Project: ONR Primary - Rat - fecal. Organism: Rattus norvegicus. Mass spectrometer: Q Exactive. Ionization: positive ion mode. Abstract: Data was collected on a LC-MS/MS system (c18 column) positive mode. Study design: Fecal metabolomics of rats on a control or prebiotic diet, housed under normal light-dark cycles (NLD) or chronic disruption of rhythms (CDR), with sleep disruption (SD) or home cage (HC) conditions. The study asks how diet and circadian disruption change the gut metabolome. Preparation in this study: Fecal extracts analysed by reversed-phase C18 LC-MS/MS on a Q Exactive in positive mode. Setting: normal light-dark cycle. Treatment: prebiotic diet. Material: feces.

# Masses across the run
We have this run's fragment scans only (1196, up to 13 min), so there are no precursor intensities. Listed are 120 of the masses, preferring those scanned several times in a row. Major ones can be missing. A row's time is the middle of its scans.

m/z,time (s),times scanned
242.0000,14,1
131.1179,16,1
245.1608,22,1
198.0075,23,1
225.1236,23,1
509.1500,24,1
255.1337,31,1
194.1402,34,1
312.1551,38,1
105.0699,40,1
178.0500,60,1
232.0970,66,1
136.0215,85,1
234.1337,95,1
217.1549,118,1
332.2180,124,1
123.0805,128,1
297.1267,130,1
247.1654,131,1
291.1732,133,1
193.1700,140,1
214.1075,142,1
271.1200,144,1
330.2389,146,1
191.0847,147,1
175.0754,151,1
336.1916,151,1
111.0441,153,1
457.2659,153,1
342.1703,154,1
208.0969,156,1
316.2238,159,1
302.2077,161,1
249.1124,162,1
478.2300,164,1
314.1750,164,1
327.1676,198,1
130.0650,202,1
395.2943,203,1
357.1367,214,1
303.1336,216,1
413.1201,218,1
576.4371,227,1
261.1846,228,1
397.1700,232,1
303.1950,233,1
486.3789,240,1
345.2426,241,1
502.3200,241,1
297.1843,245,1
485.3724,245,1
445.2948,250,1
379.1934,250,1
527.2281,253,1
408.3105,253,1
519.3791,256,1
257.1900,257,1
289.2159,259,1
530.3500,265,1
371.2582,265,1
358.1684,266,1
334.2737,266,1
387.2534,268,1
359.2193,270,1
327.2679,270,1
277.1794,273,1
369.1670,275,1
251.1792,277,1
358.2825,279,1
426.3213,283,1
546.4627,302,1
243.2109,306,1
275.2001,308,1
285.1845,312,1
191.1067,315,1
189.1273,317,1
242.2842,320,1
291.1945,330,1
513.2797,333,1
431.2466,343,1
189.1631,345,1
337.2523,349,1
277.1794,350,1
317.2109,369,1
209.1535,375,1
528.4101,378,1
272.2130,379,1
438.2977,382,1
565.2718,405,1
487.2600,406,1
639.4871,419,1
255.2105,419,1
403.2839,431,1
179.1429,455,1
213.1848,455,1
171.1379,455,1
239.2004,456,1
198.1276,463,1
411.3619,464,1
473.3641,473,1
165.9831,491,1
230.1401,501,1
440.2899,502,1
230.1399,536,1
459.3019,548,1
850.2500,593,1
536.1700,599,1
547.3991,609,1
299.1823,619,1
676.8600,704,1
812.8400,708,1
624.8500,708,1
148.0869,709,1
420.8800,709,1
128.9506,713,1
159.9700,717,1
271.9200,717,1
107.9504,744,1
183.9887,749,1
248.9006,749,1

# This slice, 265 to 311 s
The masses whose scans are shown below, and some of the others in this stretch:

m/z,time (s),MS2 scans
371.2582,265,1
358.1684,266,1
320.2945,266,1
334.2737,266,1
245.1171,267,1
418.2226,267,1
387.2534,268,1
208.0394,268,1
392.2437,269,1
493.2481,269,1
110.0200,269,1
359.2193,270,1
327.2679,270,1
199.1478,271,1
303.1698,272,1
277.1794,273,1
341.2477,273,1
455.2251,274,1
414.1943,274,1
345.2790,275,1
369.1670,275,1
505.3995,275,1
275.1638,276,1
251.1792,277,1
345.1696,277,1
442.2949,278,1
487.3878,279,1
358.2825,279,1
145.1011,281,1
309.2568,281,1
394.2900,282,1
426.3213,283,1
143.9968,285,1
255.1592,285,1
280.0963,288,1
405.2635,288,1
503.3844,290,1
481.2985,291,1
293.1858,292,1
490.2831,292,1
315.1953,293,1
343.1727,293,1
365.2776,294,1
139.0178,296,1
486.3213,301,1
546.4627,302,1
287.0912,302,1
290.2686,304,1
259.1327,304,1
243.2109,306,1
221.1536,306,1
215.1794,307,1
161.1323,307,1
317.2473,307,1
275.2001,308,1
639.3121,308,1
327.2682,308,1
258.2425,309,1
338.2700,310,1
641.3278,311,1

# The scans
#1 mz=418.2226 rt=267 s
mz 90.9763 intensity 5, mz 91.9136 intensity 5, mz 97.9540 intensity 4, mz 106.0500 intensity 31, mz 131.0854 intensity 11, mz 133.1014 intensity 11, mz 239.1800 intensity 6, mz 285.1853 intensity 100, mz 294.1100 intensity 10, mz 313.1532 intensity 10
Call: The ion is C23H32NO6+.
Annotated peaks:
  313.1532: C15H23NO6+•
  285.1853: C19H25O2+
  239.1800: C18H23+
  133.1014: C10H13+
  131.0854: C10H11+
  106.0500: C3H8NO3+

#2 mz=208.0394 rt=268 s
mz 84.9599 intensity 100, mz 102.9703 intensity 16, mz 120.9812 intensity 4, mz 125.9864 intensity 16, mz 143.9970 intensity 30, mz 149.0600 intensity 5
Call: Probably not a sample metabolite as such: calcium adduct ion, CaC7H10N3O2+.

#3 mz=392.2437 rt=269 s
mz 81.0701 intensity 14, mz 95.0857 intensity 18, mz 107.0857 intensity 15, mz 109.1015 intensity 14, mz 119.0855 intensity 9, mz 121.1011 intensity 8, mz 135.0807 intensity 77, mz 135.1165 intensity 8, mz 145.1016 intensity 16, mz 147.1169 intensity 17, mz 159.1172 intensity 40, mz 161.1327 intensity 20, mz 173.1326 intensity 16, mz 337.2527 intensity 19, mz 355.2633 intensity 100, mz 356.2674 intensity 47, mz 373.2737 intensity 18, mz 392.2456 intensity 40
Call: Best ion formula, uncertain: C22H34NO5+. This scan alone may not settle the call.
Annotated peaks:
  392.2456: C22H34NO5+ (precursor)
  173.1326: C13H17+
  161.1327: C12H17+
  159.1172: C12H15+
  147.1169: C11H15+
  145.1016: C11H13+
  135.1165: C10H15+
  135.0807: C9H11O+
  121.1011: C9H13+
  119.0855: C9H11+
  109.1015: C8H13+
  107.0857: C8H11+
  95.0857: C7H11+
  81.0701: C6H9+

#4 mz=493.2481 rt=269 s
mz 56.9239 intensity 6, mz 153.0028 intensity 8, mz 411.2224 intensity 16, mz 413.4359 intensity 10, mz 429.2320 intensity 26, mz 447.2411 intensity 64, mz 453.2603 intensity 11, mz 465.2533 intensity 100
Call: Ranked ion formulas (unconfirmed): C23H43O7P2+, score 0.34. Mass differences fit CO to 465.2533, CH2O2 + H2O to 429.2320.

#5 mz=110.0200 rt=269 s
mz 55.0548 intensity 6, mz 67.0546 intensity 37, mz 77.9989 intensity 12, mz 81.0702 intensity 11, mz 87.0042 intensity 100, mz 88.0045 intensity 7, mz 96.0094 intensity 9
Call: Unknown.

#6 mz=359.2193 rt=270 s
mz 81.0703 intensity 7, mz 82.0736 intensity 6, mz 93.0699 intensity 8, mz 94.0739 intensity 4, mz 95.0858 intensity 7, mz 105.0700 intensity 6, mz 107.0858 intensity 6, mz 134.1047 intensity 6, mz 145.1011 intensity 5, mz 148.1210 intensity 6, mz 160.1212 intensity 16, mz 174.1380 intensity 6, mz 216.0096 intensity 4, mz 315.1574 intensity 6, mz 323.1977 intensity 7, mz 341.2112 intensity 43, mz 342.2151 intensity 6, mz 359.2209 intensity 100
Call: Ion C20H32NaO4+, likely [M+Na]+ of C20H32O4; structure open.

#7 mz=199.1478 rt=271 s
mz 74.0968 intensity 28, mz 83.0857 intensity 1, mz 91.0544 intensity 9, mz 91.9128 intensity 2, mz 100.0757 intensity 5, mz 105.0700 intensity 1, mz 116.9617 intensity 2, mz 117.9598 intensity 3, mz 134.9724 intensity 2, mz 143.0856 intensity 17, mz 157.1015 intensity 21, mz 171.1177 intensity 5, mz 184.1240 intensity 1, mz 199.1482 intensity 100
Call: The ion is C15H19+.
Annotated peaks:
  199.1482: C15H19+ (precursor)
  171.1177: C13H15+ loss of C2H4
  157.1015: C12H13+ loss of C3H6
  143.0856: C11H11+ loss of C4H8
  105.0700: C8H9+ loss of C7H10
  91.0544: C7H7+
  83.0857: C6H11+

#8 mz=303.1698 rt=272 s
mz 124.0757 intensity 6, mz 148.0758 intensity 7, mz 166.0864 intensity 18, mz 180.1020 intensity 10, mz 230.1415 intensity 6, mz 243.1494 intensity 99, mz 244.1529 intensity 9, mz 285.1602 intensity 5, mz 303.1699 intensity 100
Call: Tentatively CCC1=C(C)C(=O)NC1=Cc1[nH]c(C)c(CCC(=O)O)c1C or a related isomer (C17H22N2O3, [M+H]+).
Annotated peaks:
  303.1699: C17H23N2O3+ (precursor)
  285.1602: C17H21N2O2+ loss of H2O
  243.1494: C15H19N2O+ loss of C2H4O2
  180.1020: C10H14NO2+
  166.0864: C9H12NO2+
  148.0758: C9H10NO+
  124.0757: C7H10NO+
Possible structures for C17H22N2O3 [M+H]+ (probability):
  CCC1=C(C)C(=O)NC1=Cc1[nH]c(C)c(CCC(=O)O)c1C (0.29)
  CCC1=C(CC)C(=Cc2[nH]cc(CCC(=O)O)c2C)NC1=O (0.05)
  CCC1=C(C)C(=O)NC1=Cc1cc(C)c(CCCC(=O)O)[nH]1 (0.04)
  other (0.62)

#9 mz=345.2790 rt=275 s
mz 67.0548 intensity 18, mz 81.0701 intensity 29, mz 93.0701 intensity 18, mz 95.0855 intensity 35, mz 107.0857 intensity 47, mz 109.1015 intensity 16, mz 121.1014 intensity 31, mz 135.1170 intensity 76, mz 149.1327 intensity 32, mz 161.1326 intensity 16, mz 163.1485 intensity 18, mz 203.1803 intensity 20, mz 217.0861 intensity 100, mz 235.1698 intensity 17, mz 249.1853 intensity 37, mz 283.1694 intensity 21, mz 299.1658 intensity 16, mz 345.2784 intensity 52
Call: The ion is C23H37O2+. Likely class: Steroids and steroid derivatives.
Annotated peaks:
  345.2784: C23H37O2+ (precursor)
  249.1853: C16H25O2+ loss of C7H12
  235.1698: C15H23O2+
  203.1803: C15H23+
  163.1485: C12H19+
  161.1326: C12H17+
  149.1327: C11H17+
  135.1170: C10H15+
  121.1014: C9H13+
  109.1015: C8H13+
  107.0857: C8H11+
  95.0855: C7H11+
  93.0701: C7H9+
  81.0701: C6H9+
  67.0548: C5H7+
Possible structures (probability):
  CC(CCC(=O)O)C1CCC2C1CCC1C2CCC2CC(O)CCC21C as [M+H-H2O]+ (0.12)
  CC(CCC(=O)O)C1CCC2C3CCC4CC(O)CCC4C3CCC12C as [M+H-H2O]+ (0.09)
  Cardanolide, CC12CCCCC1CCC1C2CCC2(C)C(C3COC(=O)C3)CCC12 as [M+H]+ (0.03)
  other (0.76)

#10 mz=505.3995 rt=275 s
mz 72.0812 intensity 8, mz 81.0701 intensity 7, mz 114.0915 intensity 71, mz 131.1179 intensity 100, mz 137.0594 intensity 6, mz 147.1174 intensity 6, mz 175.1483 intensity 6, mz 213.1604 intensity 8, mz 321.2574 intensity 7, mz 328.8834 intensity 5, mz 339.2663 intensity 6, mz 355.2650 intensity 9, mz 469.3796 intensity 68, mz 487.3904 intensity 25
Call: Ion C30H53N2O4+, likely [M+H]+ of C30H52N2O4; structure open. Likely class: Steroids and steroid derivatives.
Annotated peaks:
  487.3904: C30H51N2O3+ loss of H2O
  469.3796: C30H49N2O2+ loss of 2 H2O
  213.1604: C11H21N2O2+
  175.1483: C13H19+
  147.1174: C11H15+
  137.0594: C8H9O2+
  131.1179: C6H15N2O+
  114.0915: C6H12NO+
  81.0701: C6H9+
  72.0812: C4H10N+
Possible structures for C30H52N2O4 [M+H]+ (probability):
  CC(=O)NCCCCNC(=O)CCC(C)C1CCC2C3CCC4CC(O)CCC4(C)C3CC(O)C12C (in silico) (0.17)
  CC(=O)NCCCCNC(=O)CCC(C)C1CCC2C3CC(O)C4CC(O)CCC4(C)C3CCC12C (in silico) (0.03)
  other (0.80)

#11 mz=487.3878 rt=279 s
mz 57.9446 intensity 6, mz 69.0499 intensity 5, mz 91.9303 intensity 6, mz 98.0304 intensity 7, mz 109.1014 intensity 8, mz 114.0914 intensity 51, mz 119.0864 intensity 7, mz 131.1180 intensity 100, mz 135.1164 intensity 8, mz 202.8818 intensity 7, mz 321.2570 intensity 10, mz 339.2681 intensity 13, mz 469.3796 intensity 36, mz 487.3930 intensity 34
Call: Appears at about the same time as scan 10, and together they fit one molecule, C30H52N2O4, as [M+H]+ there and [M+H-H2O]+ here. Going by this scan only: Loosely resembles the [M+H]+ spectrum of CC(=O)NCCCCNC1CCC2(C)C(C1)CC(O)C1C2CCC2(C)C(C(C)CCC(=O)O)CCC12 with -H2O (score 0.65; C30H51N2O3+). Ranked ion formulas (unconfirmed): C30H51N2O3+, score 0.83. The first would be C30H50N2O3 as [M+H]+. Under C30H51N2O3+: fragment formulas: 469.3796 C30H49N2O2+, 339.2681 C24H35O+, 135.1164 C10H15+, 131.1180 C6H15N2O+, 119.0864 C9H11+, 114.0914 C6H12NO+, 109.1014 C8H13+.

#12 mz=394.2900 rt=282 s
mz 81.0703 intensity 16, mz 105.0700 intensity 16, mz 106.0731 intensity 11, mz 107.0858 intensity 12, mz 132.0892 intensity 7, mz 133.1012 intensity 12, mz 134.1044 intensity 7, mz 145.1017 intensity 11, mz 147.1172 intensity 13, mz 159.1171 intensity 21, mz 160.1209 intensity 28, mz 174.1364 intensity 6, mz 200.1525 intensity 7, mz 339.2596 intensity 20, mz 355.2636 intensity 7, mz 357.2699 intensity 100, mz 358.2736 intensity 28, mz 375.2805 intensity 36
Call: By mass alone: 159.1171 C12H15+, 147.1172 C11H15+, 145.1017 C11H13+, 133.1012 C10H13+, 107.0858 C8H11+, 105.0700 C8H9+, 81.0703 C6H9+.

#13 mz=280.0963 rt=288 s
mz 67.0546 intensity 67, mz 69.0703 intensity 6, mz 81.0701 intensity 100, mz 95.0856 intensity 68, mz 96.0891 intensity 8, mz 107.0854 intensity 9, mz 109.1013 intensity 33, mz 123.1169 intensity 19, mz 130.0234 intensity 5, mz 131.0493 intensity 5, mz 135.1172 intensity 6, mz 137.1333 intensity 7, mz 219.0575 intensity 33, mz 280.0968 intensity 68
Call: By mass alone: 123.1169 C9H15+, 109.1013 C8H13+, 107.0854 C8H11+, 95.0856 C7H11+, 81.0701 C6H9+, 69.0703 C5H9+, 67.0546 C5H7+.

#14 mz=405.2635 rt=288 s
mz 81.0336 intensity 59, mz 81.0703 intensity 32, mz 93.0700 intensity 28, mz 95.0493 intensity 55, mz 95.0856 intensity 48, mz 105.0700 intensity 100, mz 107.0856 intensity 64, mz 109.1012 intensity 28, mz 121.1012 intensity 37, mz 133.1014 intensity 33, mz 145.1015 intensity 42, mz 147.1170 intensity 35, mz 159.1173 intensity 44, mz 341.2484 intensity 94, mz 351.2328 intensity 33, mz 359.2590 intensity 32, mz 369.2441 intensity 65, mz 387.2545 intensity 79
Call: Level 3: related to the [M+H-H2O]+ ion of cholic acid, CC(CCC(=O)O)C1CCC2C3C(O)CC4CC(O)CCC4(C)C3CC(O)C12C, with +O -H2 (+13.9793 Da). That gives C24H37O5+. The formula is firmer than the structure.
Annotated peaks:
  387.2545: C24H35O4+ loss of H2O
  369.2441: C24H33O3+ loss of 2 H2O
  351.2328: C24H31O2+ loss of 3 H2O
  159.1173: C12H15+
  147.1170: C11H15+
  145.1015: C11H13+
  133.1014: C10H13+
  121.1012: C9H13+
  109.1012: C8H13+
  107.0856: C8H11+
  105.0700: C8H9+
  95.0856: C7H11+
  95.0493: C6H7O+
  93.0700: C7H9+
  81.0703: C6H9+
  81.0336: C5H5O+

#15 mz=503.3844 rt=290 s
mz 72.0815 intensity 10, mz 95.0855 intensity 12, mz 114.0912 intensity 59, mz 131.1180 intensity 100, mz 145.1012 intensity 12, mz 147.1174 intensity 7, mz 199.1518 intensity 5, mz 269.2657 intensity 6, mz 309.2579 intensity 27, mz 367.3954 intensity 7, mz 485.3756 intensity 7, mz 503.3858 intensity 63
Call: Ion C30H51N2O4+, likely [M+H]+ of C30H50N2O4; structure open.
Annotated peaks:
  503.3858: C30H51N2O4+ (precursor)
  485.3756: C30H49N2O3+ loss of H2O
  309.2579: C23H33+
  147.1174: C11H15+
  145.1012: C11H13+
  131.1180: C6H15N2O+
  114.0912: C6H12NO+
  95.0855: C7H11+
  72.0815: C4H10N+
Possible structures for C30H50N2O4 [M+H]+ (probability):
  CC(=O)NCCCCNC(=O)CCC(C)C1CCC2C3CCC4CC(O)CCC4(C)C3CC(=O)C12C (in silico) (0.13)
  CC(=O)NCCCCNC(=O)CC=C(C)C1CCC2C3C(O)CC4CC(O)CCC4(C)C3CCC12C (in silico) (0.03)
  other (0.84)

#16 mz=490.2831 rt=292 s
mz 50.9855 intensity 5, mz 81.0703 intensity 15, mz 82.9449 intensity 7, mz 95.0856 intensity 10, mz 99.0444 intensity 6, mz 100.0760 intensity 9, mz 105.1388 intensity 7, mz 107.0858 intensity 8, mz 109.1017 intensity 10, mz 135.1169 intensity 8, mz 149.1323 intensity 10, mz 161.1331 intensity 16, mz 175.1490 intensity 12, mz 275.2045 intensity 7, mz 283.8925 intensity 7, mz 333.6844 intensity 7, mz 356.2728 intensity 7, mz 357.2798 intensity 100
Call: Best ion formula, uncertain: C24H44NO7S+. This scan alone may not settle the call.

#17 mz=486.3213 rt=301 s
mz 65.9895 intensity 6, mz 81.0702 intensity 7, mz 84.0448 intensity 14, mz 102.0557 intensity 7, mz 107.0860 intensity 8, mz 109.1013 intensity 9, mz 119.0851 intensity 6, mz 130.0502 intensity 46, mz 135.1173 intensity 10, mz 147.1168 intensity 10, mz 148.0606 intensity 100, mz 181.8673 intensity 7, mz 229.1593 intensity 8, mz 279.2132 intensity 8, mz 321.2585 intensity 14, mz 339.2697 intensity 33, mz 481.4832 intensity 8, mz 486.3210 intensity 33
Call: [M+H-2H2O]+ of C29H47NO7; probably Glu-DCA, CC(CCC(=O)NC(CCC(=O)O)C(=O)O)C1CCC2C3CCC4CC(O)CCC4(C)C3CC(O)C12C or a near isomer.
Annotated peaks:
  486.3210: C29H44NO5+ (precursor)
  339.2697: C24H35O+
  321.2585: C24H33+
  229.1593: C16H21O+
  148.0606: C5H10NO4+
  147.1168: C11H15+
  135.1173: C10H15+
  130.0502: C5H8NO3+
  119.0851: C9H11+
  109.1013: C8H13+
  107.0860: C8H11+
  102.0557: C4H8NO2+
  84.0448: C4H6NO+
  81.0702: C6H9+
Possible structures for C29H47NO7 [M+H-2H2O]+ (probability):
  Glu-DCA, CC(CCC(=O)NC(CCC(=O)O)C(=O)O)C1CCC2C3CCC4CC(O)CCC4(C)C3CC(O)C12C (0.15)
  Glutamate conjugated chenodeoxycholic acid, CC(CCC(=O)NC(CCC(=O)O)C(=O)O)C1CCC2C3C(O)CC4CC(O)CCC4(C)C3CCC12C (0.15)
  other (0.70)

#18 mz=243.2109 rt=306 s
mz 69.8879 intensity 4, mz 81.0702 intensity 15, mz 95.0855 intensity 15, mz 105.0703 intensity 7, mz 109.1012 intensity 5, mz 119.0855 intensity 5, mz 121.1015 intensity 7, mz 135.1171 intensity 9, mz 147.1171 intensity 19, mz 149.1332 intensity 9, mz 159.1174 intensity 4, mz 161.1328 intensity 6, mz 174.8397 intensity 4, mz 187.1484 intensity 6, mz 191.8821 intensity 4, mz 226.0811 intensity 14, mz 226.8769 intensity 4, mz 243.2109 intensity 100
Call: The ion is C18H27+.
Annotated peaks:
  243.2109: C18H27+ (precursor)
  187.1484: C14H19+ loss of C4H8
  161.1328: C12H17+ loss of C6H10
  159.1174: C12H15+ loss of C6H12
  149.1332: C11H17+ loss of C7H10
  147.1171: C11H15+ loss of C7H12
  135.1171: C10H15+
  121.1015: C9H13+
  119.0855: C9H11+
  109.1012: C8H13+
  105.0703: C8H9+
  95.0855: C7H11+
  81.0702: C6H9+
Possible structures (probability):
  CC12CCC3C4CCC(O)CC4CCC3C1CCC2O as [M+H-2H2O]+ (0.22)
  CC12CC=C3C4CCCC=C4CCC3C1CCC2 as [M+H]+ (0.20)
  CC12CCC3C4CCC=CC4CCC3C1CCC2O as [M+H-H2O]+ (0.15)
  other (0.43)

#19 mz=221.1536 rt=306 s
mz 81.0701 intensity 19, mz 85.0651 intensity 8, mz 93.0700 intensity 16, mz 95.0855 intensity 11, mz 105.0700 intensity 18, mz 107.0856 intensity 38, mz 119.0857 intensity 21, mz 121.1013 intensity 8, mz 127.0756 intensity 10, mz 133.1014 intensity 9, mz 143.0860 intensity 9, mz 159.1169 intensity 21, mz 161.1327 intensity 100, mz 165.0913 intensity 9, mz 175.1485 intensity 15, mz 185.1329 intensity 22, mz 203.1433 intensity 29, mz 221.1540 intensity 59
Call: Ion C14H21O2+, likely [M+H]+ of C14H20O2; structure open.
Annotated peaks:
  221.1540: C14H21O2+ (precursor)
  203.1433: C14H19O+ loss of H2O
  185.1329: C14H17+ loss of 2 H2O
  175.1485: C13H19+ loss of CH2O2
  165.0913: C10H13O2+ loss of C4H8
  161.1327: C12H17+ loss of C2H4O2
  159.1169: C12H15+ loss of C2H6O2
  143.0860: C11H11+
  133.1014: C10H13+ loss of C4H8O2
  127.0756: C7H11O2+ loss of C7H10
  121.1013: C9H13+
  119.0857: C9H11+
  107.0856: C8H11+
  105.0700: C8H9+
  95.0855: C7H11+
  93.0700: C7H9+
  85.0651: C5H9O+
  81.0701: C6H9+

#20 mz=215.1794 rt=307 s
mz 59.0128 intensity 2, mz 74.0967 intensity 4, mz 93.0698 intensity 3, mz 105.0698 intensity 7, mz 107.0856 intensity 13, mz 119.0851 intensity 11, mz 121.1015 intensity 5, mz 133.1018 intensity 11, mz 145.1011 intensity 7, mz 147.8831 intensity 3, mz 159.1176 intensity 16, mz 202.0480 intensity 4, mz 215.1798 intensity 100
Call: The ion is C16H23+.
Annotated peaks:
  215.1798: C16H23+ (precursor)
  159.1176: C12H15+ loss of C4H8
  145.1011: C11H13+ loss of C5H10
  133.1018: C10H13+ loss of C6H10
  121.1015: C9H13+ loss of C7H10
  119.0851: C9H11+ loss of C7H12
  107.0856: C8H11+
  105.0698: C8H9+
  93.0698: C7H9+

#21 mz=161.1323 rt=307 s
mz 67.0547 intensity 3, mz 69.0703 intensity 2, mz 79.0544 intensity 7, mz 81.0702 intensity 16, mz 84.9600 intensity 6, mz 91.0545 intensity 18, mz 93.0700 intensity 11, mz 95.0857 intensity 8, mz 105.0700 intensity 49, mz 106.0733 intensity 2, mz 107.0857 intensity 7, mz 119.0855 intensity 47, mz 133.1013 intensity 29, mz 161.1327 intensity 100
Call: The ion is C12H17+.
Annotated peaks:
  161.1327: C12H17+ (precursor)
  133.1013: C10H13+ loss of C2H4
  119.0855: C9H11+ loss of C3H6
  107.0857: C8H11+ loss of C4H6
  105.0700: C8H9+ loss of C4H8
  95.0857: C7H11+ loss of C5H6
  93.0700: C7H9+ loss of C5H8
  91.0545: C7H7+ loss of C5H10
  81.0702: C6H9+ loss of C6H8
  79.0544: C6H7+ loss of C6H10
  69.0703: C5H9+ loss of C7H8
  67.0547: C5H7+ loss of C7H10

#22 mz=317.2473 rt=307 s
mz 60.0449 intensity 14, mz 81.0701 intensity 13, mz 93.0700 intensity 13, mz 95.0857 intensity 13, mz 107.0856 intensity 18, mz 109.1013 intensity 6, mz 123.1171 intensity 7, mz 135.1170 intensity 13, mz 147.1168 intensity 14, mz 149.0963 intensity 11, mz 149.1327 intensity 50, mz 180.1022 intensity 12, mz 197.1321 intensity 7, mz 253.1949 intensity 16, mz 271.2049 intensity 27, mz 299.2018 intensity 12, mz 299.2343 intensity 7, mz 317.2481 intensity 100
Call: The ion is C21H33O2+.
Annotated peaks:
  317.2481: C21H33O2+ (precursor)
  271.2049: C19H27O+ loss of C2H6O
  253.1949: C19H25+
  149.1327: C11H17+
  149.0963: C10H13O+
  147.1168: C11H15+
  135.1170: C10H15+
  123.1171: C9H15+
  109.1013: C8H13+
  107.0856: C8H11+
  95.0857: C7H11+
  93.0700: C7H9+
  81.0701: C6H9+

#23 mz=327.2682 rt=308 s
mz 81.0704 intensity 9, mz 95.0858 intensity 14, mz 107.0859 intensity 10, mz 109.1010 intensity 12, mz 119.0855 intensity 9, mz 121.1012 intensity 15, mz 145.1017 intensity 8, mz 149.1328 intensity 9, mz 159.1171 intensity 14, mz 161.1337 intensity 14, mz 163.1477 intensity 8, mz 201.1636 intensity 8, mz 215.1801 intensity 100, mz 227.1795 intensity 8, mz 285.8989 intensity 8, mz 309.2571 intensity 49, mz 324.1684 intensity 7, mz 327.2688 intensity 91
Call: The ion is C23H35O+.
Annotated peaks:
  327.2688: C23H35O+ (precursor)
  309.2571: C23H33+ loss of H2O
  227.1795: C17H23+
  215.1801: C16H23+
  201.1636: C15H21+
  163.1477: C12H19+
  159.1171: C12H15+
  149.1328: C11H17+
  145.1017: C11H13+
  121.1012: C9H13+
  119.0855: C9H11+
  109.1010: C8H13+
  107.0859: C8H11+
  95.0858: C7H11+
  81.0704: C6H9+

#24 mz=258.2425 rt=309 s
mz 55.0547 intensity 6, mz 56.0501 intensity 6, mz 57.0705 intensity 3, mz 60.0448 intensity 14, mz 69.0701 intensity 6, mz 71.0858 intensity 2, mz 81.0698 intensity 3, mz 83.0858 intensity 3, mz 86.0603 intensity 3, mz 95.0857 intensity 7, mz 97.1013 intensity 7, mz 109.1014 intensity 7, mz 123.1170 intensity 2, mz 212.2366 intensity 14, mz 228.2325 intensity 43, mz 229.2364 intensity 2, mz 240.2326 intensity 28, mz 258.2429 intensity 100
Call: The ion is C15H32NO2+.
Annotated peaks:
  258.2429: C15H32NO2+ (precursor)
  240.2326: C15H30NO+ loss of H2O
  228.2325: C14H30NO+ loss of CH2O
  212.2366: C14H30N+ loss of CH2O2
  123.1170: C9H15+
  109.1014: C8H13+
  97.1013: C7H13+
  95.0857: C7H11+
  86.0603: C4H8NO+
  83.0858: C6H11+
  81.0698: C6H9+
  71.0858: C5H11+
  69.0701: C5H9+
  60.0448: C2H6NO+
  57.0705: C4H9+
  56.0501: C3H6N+
  55.0547: C4H7+

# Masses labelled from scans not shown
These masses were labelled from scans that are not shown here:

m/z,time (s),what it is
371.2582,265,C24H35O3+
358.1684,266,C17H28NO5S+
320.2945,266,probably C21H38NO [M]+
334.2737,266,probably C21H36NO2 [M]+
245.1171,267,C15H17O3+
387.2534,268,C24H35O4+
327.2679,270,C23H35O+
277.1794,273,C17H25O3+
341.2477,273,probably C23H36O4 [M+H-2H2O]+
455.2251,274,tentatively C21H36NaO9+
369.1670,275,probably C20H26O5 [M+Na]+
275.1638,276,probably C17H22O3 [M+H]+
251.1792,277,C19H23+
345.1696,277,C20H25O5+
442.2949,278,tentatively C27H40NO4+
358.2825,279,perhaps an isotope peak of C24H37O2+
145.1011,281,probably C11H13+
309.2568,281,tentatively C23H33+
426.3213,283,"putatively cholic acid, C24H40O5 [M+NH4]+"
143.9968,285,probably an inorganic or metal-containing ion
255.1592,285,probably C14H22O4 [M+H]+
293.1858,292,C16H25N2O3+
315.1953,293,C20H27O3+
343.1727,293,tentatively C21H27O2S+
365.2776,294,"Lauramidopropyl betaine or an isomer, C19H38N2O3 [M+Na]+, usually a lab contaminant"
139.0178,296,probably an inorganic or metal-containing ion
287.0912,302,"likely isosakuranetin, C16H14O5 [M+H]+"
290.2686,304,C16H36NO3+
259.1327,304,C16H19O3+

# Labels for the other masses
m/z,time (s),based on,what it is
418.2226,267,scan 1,C23H32NO6+
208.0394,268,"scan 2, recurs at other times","probably a calcium adduct ion (perhaps background, or a peak's tail)"
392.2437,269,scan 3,tentatively C22H34NO5+
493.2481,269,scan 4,unassigned
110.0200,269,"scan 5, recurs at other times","unassigned (perhaps background, or a peak's tail)"
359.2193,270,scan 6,probably C20H32O4 [M+Na]+
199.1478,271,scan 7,C15H19+
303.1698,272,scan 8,"tentatively CCC1=C(C)C(=O)NC1=Cc1[nH]c(C)c(CCC(=O)O)c1C or an isomer, C17H22N2O3 [M+H]+"
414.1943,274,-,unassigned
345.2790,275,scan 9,C23H37O2+
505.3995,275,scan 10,probably C30H52N2O4 [M+H]+
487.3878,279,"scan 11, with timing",probably [M+H-H2O]+ of the molecule that gives 505.3995 (C30H52N2O4)
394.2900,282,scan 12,unassigned
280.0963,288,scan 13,unassigned
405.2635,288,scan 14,C24H37O5+
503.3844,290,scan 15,probably C30H50N2O4 [M+H]+
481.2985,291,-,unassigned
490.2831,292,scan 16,tentatively C24H44NO7S+
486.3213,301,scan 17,"likely Glu-DCA or an isomer, C29H47NO7 [M+H-2H2O]+"
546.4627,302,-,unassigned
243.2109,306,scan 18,C18H27+
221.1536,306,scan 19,probably C14H20O2 [M+H]+
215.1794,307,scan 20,C16H23+
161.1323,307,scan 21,C12H17+
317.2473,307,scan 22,C21H33O2+
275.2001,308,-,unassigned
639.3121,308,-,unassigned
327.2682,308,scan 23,C23H35O+
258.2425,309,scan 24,C15H32NO2+
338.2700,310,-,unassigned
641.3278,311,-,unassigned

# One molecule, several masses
- At 275 s, 2 masses probably come from one molecule, C30H52N2O4: 505.3995 [M+H]+ and 487.3878 [M+H-H2O]+.